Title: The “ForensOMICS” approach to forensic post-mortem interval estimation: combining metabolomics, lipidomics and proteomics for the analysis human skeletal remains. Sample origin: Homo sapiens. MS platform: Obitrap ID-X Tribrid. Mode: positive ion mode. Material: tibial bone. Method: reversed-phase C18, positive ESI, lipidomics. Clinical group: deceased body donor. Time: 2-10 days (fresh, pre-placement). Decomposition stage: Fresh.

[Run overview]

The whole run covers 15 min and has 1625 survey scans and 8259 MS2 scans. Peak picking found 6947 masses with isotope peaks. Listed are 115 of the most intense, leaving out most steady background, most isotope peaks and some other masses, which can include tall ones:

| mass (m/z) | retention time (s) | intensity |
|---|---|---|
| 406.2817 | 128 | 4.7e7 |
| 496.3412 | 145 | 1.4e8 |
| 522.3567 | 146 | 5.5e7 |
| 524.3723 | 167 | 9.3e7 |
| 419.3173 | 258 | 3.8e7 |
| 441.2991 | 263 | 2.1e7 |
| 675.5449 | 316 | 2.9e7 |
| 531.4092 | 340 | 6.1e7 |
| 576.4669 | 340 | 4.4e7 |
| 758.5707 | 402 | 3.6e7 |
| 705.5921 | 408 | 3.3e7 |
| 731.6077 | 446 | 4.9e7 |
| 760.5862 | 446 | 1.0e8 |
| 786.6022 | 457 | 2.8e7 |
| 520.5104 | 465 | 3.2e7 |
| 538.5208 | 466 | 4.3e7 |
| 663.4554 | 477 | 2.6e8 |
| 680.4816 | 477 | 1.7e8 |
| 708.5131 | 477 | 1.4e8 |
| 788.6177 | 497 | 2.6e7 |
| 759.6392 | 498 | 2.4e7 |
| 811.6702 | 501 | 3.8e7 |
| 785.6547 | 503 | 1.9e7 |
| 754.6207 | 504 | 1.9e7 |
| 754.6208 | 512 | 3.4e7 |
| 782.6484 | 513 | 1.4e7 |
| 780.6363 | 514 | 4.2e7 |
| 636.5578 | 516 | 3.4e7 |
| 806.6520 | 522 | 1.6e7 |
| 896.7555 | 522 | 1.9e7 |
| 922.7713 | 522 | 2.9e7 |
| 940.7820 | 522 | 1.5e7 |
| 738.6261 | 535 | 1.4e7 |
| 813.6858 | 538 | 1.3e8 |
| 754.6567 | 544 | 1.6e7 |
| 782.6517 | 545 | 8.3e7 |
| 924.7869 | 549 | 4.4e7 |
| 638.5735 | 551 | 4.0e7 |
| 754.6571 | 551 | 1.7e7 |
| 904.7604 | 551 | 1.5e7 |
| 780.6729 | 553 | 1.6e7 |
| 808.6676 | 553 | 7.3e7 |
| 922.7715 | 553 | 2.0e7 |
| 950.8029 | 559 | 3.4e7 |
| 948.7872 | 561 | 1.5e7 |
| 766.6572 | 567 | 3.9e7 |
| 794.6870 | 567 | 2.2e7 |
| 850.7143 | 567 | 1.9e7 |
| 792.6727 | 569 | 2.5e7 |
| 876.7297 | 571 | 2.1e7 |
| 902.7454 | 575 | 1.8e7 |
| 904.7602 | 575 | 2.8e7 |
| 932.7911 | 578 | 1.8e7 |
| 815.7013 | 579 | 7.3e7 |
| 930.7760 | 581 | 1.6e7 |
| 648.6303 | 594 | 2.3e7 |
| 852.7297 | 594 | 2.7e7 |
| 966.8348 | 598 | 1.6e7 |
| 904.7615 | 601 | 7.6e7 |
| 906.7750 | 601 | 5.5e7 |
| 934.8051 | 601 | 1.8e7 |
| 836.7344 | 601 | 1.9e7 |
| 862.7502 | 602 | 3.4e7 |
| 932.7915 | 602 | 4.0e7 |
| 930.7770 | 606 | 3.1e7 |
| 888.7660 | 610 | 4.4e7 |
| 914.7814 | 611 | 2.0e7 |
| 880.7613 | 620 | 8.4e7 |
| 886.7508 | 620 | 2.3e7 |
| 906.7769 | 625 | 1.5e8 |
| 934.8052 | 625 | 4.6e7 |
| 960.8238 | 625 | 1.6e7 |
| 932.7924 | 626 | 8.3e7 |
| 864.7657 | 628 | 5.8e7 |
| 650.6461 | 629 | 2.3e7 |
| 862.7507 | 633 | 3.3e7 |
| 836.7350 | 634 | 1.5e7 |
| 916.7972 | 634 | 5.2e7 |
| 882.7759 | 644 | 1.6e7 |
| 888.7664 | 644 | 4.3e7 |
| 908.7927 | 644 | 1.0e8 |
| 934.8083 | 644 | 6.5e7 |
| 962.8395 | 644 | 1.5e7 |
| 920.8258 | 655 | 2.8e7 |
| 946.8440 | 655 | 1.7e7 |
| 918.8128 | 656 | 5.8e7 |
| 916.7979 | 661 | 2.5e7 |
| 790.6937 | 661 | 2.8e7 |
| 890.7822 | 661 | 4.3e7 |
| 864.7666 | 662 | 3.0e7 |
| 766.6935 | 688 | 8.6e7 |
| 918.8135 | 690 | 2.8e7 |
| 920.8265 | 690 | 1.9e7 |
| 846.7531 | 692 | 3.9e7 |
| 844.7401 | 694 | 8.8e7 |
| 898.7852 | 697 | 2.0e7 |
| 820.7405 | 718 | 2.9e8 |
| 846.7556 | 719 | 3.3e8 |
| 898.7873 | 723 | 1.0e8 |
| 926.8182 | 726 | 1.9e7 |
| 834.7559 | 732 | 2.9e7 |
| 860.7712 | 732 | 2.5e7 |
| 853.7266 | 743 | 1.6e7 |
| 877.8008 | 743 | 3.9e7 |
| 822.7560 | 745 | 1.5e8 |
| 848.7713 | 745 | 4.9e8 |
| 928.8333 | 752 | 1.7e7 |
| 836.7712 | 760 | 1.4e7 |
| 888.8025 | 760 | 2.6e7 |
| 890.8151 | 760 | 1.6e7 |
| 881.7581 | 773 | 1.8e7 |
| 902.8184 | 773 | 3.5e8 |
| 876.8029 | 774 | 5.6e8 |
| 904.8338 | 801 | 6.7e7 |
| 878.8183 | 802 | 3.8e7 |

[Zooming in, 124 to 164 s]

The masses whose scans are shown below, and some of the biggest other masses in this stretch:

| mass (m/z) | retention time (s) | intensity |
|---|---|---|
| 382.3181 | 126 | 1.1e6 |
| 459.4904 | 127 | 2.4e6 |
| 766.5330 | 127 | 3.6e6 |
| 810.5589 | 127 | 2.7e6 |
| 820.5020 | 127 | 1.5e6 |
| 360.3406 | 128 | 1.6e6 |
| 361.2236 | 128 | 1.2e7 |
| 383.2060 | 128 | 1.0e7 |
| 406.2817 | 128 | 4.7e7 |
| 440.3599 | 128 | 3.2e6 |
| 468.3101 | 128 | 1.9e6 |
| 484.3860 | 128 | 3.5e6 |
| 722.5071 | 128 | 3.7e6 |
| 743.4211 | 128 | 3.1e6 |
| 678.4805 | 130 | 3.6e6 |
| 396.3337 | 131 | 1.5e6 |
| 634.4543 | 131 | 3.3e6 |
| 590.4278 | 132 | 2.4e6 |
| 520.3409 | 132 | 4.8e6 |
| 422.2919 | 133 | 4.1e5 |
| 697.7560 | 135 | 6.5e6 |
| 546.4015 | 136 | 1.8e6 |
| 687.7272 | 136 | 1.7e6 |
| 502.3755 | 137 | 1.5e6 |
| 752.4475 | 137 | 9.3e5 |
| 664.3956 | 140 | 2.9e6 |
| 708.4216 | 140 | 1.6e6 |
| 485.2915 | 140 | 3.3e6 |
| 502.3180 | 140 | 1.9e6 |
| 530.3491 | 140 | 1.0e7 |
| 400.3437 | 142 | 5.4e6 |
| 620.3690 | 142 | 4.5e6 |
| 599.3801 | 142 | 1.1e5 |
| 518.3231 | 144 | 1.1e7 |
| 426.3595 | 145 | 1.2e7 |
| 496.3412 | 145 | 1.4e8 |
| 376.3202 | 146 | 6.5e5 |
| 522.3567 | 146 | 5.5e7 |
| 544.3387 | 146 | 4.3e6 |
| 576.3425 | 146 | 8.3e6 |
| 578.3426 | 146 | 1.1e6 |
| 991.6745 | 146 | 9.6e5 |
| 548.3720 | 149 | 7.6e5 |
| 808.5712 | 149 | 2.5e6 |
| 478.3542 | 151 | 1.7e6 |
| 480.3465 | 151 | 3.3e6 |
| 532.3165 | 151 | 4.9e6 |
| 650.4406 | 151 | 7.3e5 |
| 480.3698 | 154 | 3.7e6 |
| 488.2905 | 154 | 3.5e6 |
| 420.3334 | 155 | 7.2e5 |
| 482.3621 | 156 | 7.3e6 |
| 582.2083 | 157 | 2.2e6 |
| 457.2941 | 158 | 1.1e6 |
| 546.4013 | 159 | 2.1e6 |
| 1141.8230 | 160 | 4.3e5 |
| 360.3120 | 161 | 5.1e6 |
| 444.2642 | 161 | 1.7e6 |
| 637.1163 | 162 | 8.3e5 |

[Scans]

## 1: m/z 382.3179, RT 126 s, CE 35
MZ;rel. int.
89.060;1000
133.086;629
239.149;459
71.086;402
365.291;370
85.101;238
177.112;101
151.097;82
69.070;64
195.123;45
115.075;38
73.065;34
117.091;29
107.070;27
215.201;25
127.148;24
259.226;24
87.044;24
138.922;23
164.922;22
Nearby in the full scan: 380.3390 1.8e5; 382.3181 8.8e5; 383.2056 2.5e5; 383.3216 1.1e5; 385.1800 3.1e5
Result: Best ion formula, uncertain: C19H44NO6+.
Peaks:
  69.070: C5H9+
  71.086: C5H11+
  85.101: C6H13+
  89.060: C4H9O2+
  151.097: C6H15O4+
  195.123: C8H19O5+
  239.149: C10H23O6+
  365.291: C19H41O6+ loss of NH3

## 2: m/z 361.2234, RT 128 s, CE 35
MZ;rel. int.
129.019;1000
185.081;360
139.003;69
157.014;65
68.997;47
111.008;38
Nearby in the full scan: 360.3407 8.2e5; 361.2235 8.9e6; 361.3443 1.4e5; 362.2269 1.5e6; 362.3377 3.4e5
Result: Putatively Tributyl citrate (C18H32O7, [M+H]+): CCCCOC(=O)CC(O)(CC(=O)OCCCC)C(=O)OCCCC.
Peaks:
  68.997: C3HO2+
  111.008: C5H3O3+
  129.019: C5H5O4+
  157.014: C6H5O5+
  185.081: C9H13O4+

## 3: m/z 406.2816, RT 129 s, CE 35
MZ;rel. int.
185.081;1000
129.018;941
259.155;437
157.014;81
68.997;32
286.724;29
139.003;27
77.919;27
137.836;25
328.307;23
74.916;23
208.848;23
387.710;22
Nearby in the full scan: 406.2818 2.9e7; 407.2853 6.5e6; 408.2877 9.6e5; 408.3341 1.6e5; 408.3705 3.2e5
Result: Likely formula C20H36O7 ([M+NH4]+, ion C20H40NO7+). Likely class: Carboxylic acids and derivatives.
Possible structures for C20H36O7 [M+NH4]+ (probability):
  0.28 CCCCCCOC(=O)C(O)(CC(=O)OCCCC)CC(=O)OCCCC
  0.15 CCCCCCOC(=O)CC(O)(CC(=O)OCCCC)C(=O)OCCCC (in silico)
  0.04 tributyl 2-ethoxypropane-1,2,3-tricarboxylate, CCCCOC(=O)CC(CC(=O)OCCCC)(OCC)C(=O)OCCCC
  0.53 not listed
Peaks:
  129.018: C5H5O4+
  157.014: C6H5O5+
  185.081: C9H13O4+
  259.155: C13H23O5+

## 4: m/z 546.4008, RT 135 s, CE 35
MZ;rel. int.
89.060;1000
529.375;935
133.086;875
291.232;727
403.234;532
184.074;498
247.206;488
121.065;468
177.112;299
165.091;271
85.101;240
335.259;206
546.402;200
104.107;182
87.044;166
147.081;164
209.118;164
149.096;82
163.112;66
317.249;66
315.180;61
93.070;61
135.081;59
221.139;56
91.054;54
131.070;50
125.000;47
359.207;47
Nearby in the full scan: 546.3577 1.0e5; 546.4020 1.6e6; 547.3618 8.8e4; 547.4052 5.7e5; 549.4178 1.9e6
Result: The ion is best explained as C29H56NO8+.
Peaks:
  85.101: C6H13+
  87.044: C4H7O2+
  91.054: C7H7+
  93.070: C7H9+
  121.065: C8H9O+
  131.070: C6H11O3+
  135.081: C9H11O+
  147.081: C10H11O+
  149.096: C10H13O+
  163.112: C11H15O+
  165.091: C10H13O2+
  209.118: C12H17O3+
  247.206: C17H27O+
  291.232: C19H31O2+
  315.180: C16H27O6+
  359.207: C18H31O7+
  403.234: C20H35O8+
  529.375: C29H53O8+ loss of NH3
  546.402: precursor

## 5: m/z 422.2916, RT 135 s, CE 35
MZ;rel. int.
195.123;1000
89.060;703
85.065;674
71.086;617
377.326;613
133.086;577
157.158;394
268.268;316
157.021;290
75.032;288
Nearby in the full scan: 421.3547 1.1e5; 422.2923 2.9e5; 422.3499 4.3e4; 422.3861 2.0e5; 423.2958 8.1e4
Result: Best ion formula, uncertain: C24H40NO5+. A better scan would help confirm this.
Peaks:
  71.086: C5H11+
  85.065: C5H9O+
  195.123: C8H19O5+

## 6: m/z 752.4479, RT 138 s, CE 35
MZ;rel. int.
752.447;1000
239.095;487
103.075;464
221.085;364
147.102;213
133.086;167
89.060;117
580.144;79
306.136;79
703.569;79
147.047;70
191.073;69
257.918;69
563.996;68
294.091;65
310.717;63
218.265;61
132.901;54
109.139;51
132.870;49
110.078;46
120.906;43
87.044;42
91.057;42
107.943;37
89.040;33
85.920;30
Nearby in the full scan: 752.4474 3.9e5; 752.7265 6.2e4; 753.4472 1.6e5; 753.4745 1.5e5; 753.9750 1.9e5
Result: Small ions: 147.102 C7H15O3+, 103.075 C5H11O2+, 89.060 C4H9O2+, 87.044 C4H7O2+. Commonly read as 89.060 (polyethylene glycol unit), though other structures fit. Tentative formulas, best first: C38H68NNaO10P+, score 0.22; C33H70NO15S+, score 0.09.

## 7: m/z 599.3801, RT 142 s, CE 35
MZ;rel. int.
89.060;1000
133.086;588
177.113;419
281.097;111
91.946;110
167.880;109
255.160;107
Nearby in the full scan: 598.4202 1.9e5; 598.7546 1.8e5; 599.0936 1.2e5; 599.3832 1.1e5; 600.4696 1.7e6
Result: Tentative formulas, best first: C32H55O10+, score 0.77. Assuming C32H55O10+: assigned ions: 281.097 C21H13O+, 255.160 C14H23O4+, 89.060 C4H9O2+. The spectrum may be mixed.

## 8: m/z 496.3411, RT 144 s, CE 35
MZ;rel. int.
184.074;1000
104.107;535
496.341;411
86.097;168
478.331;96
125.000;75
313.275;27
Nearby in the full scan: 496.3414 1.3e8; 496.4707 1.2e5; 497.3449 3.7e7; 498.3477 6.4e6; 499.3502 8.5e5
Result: LPC 16:0, C24H50NO7P, [M+H]+; lysophosphatidylcholine by its class-specific fragments.
Peaks:
  86.097: C5H12N+
  104.107: C5H14NO+
  125.000: C2H6O4P+
  184.074: C5H15NO4P+
  478.331: C24H49NO6P+ loss of H2O
  496.341: precursor

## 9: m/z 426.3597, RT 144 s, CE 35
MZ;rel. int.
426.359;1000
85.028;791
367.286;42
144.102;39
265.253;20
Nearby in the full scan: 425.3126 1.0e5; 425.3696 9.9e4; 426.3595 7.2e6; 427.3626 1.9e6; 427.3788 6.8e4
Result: The ion is C25H48NO4+.
Peaks:
  85.028: C4H5O2+
  144.102: C7H14NO2+
  367.286: C22H39O4+ loss of C3H9N
  426.359: precursor

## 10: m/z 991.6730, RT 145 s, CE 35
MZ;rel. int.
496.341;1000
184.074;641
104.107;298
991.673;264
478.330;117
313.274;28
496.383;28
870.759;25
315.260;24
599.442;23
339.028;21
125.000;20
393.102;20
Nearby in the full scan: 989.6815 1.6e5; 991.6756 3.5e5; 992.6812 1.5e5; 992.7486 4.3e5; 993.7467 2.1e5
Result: Appears at about the same time as scan 8, and the two masses fit one molecule, C24H50NO7P, as [M+H]+ there and [2M+H]+ here. So this ion is probably C48H101N2O14P2+.
Peaks:
  104.107: C5H14NO+
  184.074: C5H15NO4P+
  991.673: precursor

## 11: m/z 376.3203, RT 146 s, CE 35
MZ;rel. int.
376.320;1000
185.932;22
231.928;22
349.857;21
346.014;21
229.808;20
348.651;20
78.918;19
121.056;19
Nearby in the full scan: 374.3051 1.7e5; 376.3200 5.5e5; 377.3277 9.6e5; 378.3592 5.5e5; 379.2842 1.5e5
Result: Best ion formula, uncertain: C24H42NO2+. A better scan would help confirm this.

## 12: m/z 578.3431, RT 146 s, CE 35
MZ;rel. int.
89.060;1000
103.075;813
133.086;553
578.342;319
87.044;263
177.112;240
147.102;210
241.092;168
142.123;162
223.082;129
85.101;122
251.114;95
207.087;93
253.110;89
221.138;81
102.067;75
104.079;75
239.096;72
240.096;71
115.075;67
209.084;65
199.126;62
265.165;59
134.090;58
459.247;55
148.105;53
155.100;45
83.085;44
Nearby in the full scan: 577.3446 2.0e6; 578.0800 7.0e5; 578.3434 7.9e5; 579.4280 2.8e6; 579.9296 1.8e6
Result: Small ions: 147.102 C7H15O3+, 142.123 C8H16NO+, 115.075 C6H11O2+, 103.075 C5H11O2+, 89.060 C4H9O2+, 87.044 C4H7O2+, 85.101 C6H13+. Commonly read as 89.060 (polyethylene glycol unit), though other structures fit. Tentative formulas, best first: C26H54NNaO9P+, score 0.18. The spectrum may be mixed.

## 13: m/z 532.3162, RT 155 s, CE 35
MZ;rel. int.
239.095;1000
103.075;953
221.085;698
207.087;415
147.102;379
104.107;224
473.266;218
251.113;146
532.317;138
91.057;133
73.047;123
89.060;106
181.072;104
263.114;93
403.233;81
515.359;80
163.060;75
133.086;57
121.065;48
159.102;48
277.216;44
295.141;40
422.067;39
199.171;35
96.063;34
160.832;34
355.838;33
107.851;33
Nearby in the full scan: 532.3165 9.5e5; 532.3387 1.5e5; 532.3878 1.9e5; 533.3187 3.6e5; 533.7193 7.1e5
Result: Small ions: 163.060 C6H11O5+, 147.102 C7H15O3+, 104.107 C5H14NO+, 103.075 C5H11O2+, 89.060 C4H9O2+. Commonly read as 104.107 (choline), though other structures fit.

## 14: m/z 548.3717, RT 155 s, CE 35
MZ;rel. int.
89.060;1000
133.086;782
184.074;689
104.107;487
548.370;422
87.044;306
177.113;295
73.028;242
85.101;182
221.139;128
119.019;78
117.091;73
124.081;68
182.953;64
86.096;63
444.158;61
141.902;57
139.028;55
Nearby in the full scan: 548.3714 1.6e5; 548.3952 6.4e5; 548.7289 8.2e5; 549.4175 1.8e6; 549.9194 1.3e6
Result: Likely formula C28H54NO7P ([M+H]+, ion C28H55NO7P+). Likely class: Glycerophospholipids. The spectrum may be mixed.
Peaks:
  73.028: C3H5O2+
  85.101: C6H13+
  86.096: C5H12N+
  87.044: C4H7O2+
  104.107: C5H14NO+
  117.091: C6H13O2+
  184.074: C5H15NO4P+
  548.370: precursor

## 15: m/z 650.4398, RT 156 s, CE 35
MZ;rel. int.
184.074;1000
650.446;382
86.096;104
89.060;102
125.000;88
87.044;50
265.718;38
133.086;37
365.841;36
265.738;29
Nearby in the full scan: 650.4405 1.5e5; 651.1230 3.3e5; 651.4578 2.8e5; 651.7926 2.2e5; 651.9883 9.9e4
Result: A weak lead: PC 25:1;O, C33H64NO9P, [M+H]+.
Peaks:
  86.096: C5H12N+
  87.044: C4H7O2+
  125.000: C2H6O4P+
  184.074: C5H15NO4P+
  650.446: precursor

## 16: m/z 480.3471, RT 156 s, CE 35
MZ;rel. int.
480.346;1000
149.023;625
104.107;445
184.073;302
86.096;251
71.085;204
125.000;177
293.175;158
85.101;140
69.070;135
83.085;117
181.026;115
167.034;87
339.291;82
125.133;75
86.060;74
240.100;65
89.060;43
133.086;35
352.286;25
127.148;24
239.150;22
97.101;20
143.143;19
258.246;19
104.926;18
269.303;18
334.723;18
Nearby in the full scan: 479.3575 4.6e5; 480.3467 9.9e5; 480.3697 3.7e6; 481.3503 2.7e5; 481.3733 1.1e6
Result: Best ion formula, uncertain: C24H51NO6P+. A better scan would help confirm this. The spectrum may be mixed.
Peaks:
  69.070: C5H9+
  71.085: C5H11+
  83.085: C6H11+
  85.101: C6H13+
  86.060: C4H8NO+
  86.096: C5H12N+
  104.107: C5H14NO+
  125.000: C2H6O4P+
  125.133: C9H17+
  149.023: C8H5O3+
  181.026: C5H10O5P+
  184.073: C5H15NO4P+
  240.100: C8H19NO5P+
  339.291: C21H39O3+
  480.346: precursor

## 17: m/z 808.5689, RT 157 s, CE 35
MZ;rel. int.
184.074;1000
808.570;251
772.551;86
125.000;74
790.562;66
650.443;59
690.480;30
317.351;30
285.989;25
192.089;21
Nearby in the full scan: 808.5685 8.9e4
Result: Likely formula C42H82NO11P ([M+H]+, ion C42H83NO11P+).
Possible structures for C42H82NO11P [M+H]+ (probability):
  0.44 CCCCCCCCCCCCCCCC(=O)OCC(COP(=O)([O-])OCC[N+](C)(C)C)OC(=O)CCCCCCCC1OOC(CCCCCCCC)O1
  0.56 not listed
Peaks:
  125.000: C2H6O4P+
  184.074: C5H15NO4P+
  772.551: C42H79NO9P+ loss of 2 H2O
  790.562: C42H81NO10P+ loss of H2O
  808.570: precursor

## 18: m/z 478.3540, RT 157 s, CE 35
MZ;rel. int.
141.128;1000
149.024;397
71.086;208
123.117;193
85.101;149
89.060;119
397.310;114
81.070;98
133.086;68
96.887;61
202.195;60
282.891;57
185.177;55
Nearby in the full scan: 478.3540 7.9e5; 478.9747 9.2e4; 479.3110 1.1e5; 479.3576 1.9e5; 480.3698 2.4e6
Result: Best ion formula, uncertain: C28H48NO5+. A better scan would help confirm this.
Peaks:
  71.086: C5H11+
  81.070: C6H9+
  85.101: C6H13+
  123.117: C9H15+
  141.128: C9H17O+
  149.024: C8H5O3+
  397.310: C27H41O2+

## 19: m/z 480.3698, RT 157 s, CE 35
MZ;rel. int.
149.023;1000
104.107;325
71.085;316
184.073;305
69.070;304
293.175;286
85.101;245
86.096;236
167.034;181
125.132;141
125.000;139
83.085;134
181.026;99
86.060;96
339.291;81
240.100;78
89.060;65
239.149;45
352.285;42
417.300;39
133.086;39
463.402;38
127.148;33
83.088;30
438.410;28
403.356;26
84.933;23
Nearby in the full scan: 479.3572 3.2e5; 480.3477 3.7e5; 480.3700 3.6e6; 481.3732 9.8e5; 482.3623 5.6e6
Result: Small ions: 125.132 C9H17+, 104.107 C5H14NO+, 89.060 C4H9O2+, 86.096 C5H12N+, 86.060 C4H8NO+, 85.101 C6H13+, 83.085 C6H11+, 71.085 C5H11+, 69.070 C5H9+. Commonly read as 104.107 (choline), though other structures fit.

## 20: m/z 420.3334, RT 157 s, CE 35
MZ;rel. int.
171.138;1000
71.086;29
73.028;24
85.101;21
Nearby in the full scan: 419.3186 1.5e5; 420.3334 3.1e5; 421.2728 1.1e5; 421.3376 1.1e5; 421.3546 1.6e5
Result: Tentatively Triethylene glycol bis(2-ethylhexanoate), CCCCC(CC)C(=O)OCCOCCOCCOC(=O)C(CC)CCCC (C22H42O6, [M+NH4]+).
Possible structures for C22H42O6 [M+NH4]+ (probability):
  0.60 Triethylene glycol bis(2-ethylhexanoate), CCCCC(CC)C(=O)OCCOCCOCCOC(=O)C(CC)CCCC
  0.40 not listed
Peaks:
  171.138: C10H19O2+

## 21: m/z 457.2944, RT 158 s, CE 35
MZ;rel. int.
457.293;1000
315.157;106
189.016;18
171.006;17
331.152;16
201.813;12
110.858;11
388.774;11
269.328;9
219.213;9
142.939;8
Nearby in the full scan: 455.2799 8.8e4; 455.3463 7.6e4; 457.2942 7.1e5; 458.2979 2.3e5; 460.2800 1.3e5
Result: Likely formula C26H42O5 ([M+Na]+, ion C26H42NaO5+).
Possible structures for C26H42O5 [M+Na]+ (probability):
  0.11 CCCCCCCCCOC(=O)c1ccccc1C(=O)OCC(CCCC)CCOC
  0.07 CCCCCCCCCOC(=O)c1ccccc1C(=O)OCCCCCCCCCO (in silico)
  0.82 not listed
Peaks:
  189.016: C8H6NaO4+
  315.157: C17H24NaO4+
  331.152: C17H24NaO5+
  457.293: precursor

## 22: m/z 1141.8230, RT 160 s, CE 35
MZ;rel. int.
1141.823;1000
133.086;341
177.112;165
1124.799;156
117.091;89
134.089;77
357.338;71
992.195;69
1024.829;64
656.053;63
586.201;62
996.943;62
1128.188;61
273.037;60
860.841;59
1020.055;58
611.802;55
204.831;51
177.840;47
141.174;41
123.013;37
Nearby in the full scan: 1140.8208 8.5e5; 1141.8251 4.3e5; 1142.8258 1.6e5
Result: Best ion formula, uncertain: C56H118NO21+. What was isolated is the M+1 isotope of that ion.

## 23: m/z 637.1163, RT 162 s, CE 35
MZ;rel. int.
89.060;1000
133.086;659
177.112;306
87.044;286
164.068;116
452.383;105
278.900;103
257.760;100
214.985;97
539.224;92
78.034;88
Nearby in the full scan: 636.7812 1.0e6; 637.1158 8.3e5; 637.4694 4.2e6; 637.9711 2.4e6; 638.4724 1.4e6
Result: Small ions: 89.060 C4H9O2+, 87.044 C4H7O2+, 78.034 C5H4N+. Commonly read as 89.060 (polyethylene glycol unit), though other structures fit. The spectrum may be mixed.

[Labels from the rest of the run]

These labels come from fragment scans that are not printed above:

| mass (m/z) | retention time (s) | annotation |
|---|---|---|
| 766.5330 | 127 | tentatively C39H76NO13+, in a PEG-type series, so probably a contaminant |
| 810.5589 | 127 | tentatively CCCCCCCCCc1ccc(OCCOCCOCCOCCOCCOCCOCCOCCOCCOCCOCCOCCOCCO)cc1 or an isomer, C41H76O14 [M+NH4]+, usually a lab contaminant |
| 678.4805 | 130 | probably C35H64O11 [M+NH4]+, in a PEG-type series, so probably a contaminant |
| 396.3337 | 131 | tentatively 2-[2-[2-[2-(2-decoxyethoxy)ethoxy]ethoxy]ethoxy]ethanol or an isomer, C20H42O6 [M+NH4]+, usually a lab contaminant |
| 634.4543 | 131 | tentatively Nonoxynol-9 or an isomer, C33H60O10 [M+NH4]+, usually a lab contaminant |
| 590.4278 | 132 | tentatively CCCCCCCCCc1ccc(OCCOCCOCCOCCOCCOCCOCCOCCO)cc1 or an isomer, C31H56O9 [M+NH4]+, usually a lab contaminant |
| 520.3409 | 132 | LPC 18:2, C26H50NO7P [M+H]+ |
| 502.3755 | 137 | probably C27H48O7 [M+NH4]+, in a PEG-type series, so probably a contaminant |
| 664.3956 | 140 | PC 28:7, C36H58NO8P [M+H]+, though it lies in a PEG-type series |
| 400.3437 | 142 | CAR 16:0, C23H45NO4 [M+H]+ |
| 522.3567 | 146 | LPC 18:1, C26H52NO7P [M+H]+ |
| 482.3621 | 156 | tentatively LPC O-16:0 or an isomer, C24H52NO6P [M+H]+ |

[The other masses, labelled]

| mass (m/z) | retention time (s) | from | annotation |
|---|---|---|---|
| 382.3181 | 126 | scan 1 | tentatively C19H44NO6+, in a PEG-type series, so probably a contaminant |
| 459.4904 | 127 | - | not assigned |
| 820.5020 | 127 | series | likely a PEG-type polymer or detergent, in a series 44.026 Da apart in neutral mass |
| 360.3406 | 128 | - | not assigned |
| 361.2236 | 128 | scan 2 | putatively Tributyl citrate, C18H32O7 [M+H]+, usually a lab contaminant |
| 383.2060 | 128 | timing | probably [M+Na]+ of the molecule that gives 361.2236 (putatively Tributyl citrate), usually a lab contaminant |
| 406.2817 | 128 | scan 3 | probably C20H36O7 [M+NH4]+ |
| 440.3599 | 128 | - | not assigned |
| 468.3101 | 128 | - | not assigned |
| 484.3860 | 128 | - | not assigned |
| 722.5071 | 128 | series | likely a PEG-type polymer or detergent, in a series 44.026 Da apart in neutral mass |
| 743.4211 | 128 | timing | probably [2M+Na]+ of the molecule that gives 361.2236 (putatively Tributyl citrate), usually a lab contaminant |
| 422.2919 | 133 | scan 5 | tentatively C24H40NO5+ |
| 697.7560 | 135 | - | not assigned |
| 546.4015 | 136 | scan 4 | C29H56NO8+, in a PEG-type series, so probably a contaminant |
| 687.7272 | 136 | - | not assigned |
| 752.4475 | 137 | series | likely a PEG-type polymer or detergent, in a series 44.026 Da apart in neutral mass |
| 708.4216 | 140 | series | likely a PEG-type polymer or detergent, in a series 44.026 Da apart in neutral mass |
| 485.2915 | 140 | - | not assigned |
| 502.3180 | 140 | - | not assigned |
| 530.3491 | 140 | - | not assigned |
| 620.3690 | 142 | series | likely a PEG-type polymer or detergent, in a series 44.026 Da apart in neutral mass |
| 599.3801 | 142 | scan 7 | not assigned |
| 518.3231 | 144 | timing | probably [M+Na]+ of the molecule that gives 496.3412 (LPC 16:0) |
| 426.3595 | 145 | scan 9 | C25H48NO4+ |
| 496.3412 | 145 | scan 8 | LPC 16:0, C24H50NO7P [M+H]+ |
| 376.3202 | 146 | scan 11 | tentatively C24H42NO2+ |
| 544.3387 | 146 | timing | probably [M+Na]+ of the molecule that gives 522.3567 (LPC 18:1) |
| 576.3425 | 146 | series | likely a PEG-type polymer or detergent, in a series 44.026 Da apart in neutral mass |
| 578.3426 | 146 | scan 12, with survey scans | probably an isotope peak of 576.3425 |
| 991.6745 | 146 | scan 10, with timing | probably [2M+H]+ of the molecule that gives 496.3412 (LPC 16:0) |
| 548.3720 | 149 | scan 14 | probably C28H54NO7P [M+H]+ (the spectrum may be mixed) |
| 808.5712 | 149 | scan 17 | probably C42H82NO11P [M+H]+ |
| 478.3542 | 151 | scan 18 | tentatively C28H48NO5+ |
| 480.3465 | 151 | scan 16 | tentatively C24H51NO6P+ (the spectrum may be mixed) |
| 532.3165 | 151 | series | likely a PEG-type polymer or detergent, in a series 44.026 Da apart in neutral mass |
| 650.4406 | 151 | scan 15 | tentatively PC 25:1;O, C33H64NO9P [M+H]+ |
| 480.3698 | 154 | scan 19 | not assigned |
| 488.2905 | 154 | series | likely a PEG-type polymer or detergent, in a series 44.026 Da apart in neutral mass |
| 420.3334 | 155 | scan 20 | tentatively Triethylene glycol bis(2-ethylhexanoate), C22H42O6 [M+NH4]+, usually a lab contaminant |
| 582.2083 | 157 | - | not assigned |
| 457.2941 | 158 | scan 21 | probably C26H42O5 [M+Na]+ |
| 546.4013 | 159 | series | likely a PEG-type polymer or detergent, in a series 44.026 Da apart in neutral mass |
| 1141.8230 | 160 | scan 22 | perhaps an isotope peak of C56H118NO21+ |
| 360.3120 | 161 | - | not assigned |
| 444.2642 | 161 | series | likely a PEG-type polymer or detergent, in a series 44.026 Da apart in neutral mass |
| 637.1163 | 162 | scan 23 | not assigned |

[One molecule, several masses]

- At 128 s, 3 masses probably come from one molecule, putatively Tributyl citrate (C18H32O7), usually a lab contaminant: 361.2236 [M+H]+, 383.2060 [M+Na]+ and 743.4211 [2M+Na]+.
- At 145 s, 3 masses probably come from one molecule, LPC 16:0 (C24H50NO7P): 496.3412 [M+H]+, 518.3231 [M+Na]+ and 991.6745 [2M+H]+.
- At 146 s, 2 masses probably come from one molecule, LPC 18:1 (C26H52NO7P): 522.3567 [M+H]+ and 544.3387 [M+Na]+.